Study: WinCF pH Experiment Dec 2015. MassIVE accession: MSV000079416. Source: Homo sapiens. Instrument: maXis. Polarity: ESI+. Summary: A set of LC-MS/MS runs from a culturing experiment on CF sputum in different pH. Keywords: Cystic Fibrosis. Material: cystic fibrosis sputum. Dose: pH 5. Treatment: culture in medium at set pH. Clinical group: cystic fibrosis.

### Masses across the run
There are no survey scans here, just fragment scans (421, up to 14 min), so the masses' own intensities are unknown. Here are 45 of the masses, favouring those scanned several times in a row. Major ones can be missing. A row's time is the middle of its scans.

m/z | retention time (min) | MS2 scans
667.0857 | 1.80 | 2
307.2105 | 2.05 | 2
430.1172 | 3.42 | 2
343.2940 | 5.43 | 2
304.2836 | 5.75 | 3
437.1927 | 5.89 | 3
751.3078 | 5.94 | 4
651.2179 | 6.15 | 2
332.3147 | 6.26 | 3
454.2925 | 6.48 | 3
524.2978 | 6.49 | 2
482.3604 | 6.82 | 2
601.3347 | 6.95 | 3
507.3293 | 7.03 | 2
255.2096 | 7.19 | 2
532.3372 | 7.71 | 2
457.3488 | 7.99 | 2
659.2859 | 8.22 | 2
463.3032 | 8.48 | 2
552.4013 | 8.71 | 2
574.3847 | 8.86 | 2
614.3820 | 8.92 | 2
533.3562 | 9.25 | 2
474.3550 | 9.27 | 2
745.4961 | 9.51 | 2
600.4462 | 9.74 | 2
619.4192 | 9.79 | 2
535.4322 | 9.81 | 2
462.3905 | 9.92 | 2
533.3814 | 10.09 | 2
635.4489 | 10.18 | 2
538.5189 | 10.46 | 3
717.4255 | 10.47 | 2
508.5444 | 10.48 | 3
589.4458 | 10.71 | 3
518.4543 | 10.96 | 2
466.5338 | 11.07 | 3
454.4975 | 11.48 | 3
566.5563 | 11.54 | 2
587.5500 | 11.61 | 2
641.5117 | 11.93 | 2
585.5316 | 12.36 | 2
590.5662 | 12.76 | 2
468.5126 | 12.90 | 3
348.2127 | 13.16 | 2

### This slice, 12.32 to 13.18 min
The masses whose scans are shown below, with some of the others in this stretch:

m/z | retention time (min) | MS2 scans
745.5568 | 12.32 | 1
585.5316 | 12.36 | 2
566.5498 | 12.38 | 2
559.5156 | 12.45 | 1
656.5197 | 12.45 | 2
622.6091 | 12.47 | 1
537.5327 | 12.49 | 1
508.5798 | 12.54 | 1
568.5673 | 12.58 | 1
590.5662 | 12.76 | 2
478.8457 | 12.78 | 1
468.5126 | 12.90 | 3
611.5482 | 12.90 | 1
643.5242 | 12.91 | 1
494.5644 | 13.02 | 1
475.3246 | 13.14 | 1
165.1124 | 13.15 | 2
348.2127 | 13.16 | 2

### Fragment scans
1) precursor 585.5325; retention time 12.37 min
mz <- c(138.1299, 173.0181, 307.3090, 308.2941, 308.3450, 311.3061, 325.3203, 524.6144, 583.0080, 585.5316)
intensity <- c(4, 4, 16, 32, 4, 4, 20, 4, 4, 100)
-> Best ion formula, uncertain: C38H69N2O2+. (p = 0.61).
Peak assignments: 307.3090 C20H39N2+; 308.2941 C20H38NO+; 311.3061 C19H39N2O+; 325.3203 C20H41N2O+; 585.5316 precursor
Structure candidates for C38H68N2O2 [M+H]+, most likely first: 0.15 CCCCCC=CCC=CCCCCCCCC(=O)NCCNC(=O)CCCCCCCC=CCC=CCCCCC; 0.85 something else

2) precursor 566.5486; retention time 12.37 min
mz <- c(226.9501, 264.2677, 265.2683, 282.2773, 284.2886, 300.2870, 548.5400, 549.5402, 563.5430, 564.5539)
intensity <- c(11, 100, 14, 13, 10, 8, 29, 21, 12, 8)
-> Fragments are those of a ceramide. Mass fits Cer 18:1;O2/18:0, C36H71NO3, as [M+H]+. Double-bond positions are not determined.
Peak assignments: 264.2677 C18H34N+; 282.2773 C18H36NO+; 300.2870 C18H38NO2+; 548.5400 C36H70NO2+ (loss of H2O)

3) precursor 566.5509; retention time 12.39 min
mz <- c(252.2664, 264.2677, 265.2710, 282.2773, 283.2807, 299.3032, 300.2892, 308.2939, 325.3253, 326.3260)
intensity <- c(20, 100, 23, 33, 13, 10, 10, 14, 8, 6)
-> A weak lead: Cer 36:1;O2, C36H71NO3, [M+H]+. (p = 0.68).
Peak assignments: 252.2664 C17H34N+; 264.2677 C18H34N+; 282.2773 C18H36NO+; 300.2892 C18H38NO2+; 308.2939 C20H38NO+

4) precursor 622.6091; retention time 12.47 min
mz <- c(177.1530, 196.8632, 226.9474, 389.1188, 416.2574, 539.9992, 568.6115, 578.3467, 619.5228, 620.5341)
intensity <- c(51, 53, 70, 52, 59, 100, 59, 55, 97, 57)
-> Best ion formula, uncertain: C40H80NO3+. Much of the strong signal is not assigned to this ion.

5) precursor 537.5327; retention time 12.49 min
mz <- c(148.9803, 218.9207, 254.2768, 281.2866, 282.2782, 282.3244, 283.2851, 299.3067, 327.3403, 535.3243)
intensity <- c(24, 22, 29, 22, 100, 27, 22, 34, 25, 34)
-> Best ion formula, uncertain: C34H69N2O2+. Much of the strong signal is not assigned to this ion.

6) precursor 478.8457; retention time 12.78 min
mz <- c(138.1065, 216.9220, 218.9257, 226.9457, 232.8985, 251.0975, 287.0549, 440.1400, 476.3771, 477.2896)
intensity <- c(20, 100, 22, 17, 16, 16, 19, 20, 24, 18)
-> Formula: undetermined. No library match.

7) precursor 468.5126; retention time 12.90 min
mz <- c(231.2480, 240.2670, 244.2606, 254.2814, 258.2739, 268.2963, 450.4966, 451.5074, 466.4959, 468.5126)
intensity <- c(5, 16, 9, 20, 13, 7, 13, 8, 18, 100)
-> Best ion formula, uncertain: C31H66NO+. This scan alone may not settle the call.

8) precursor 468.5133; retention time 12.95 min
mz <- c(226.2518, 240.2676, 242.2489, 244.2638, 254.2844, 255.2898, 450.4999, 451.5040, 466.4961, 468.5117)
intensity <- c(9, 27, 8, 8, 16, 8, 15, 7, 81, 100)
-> Best ion formula, uncertain: C31H66NO+. This scan alone may not settle the call.

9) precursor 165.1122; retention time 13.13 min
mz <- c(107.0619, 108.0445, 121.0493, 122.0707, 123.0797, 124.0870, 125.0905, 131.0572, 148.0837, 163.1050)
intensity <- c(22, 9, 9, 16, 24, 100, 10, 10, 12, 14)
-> Composition C8H13N4+; not identified further. (p = 0.95).
Peak assignments: 121.0493 C5H5N4+ (loss of C3H8); 122.0707 C6H8N3+ (loss of C2H5N); 123.0797 C6H9N3+•; 124.0870 C6H10N3+ (loss of C2H3N)

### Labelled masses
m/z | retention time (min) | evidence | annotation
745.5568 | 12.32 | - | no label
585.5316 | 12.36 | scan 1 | tentatively C38H69N2O2+
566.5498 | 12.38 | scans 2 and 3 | Cer 18:1;O2/18:0, C36H71NO3 [M+H]+
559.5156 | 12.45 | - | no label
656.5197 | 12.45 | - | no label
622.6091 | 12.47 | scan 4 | tentatively C40H80NO3+ (the spectrum may be mixed)
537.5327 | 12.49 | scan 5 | tentatively C34H69N2O2+ (the spectrum may be mixed)
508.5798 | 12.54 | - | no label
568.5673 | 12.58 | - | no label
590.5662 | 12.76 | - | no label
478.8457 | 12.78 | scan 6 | no label
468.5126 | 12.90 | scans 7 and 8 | tentatively C31H66NO+
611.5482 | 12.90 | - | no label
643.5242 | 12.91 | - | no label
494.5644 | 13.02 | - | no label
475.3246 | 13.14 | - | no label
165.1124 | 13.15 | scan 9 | C8H13N4+
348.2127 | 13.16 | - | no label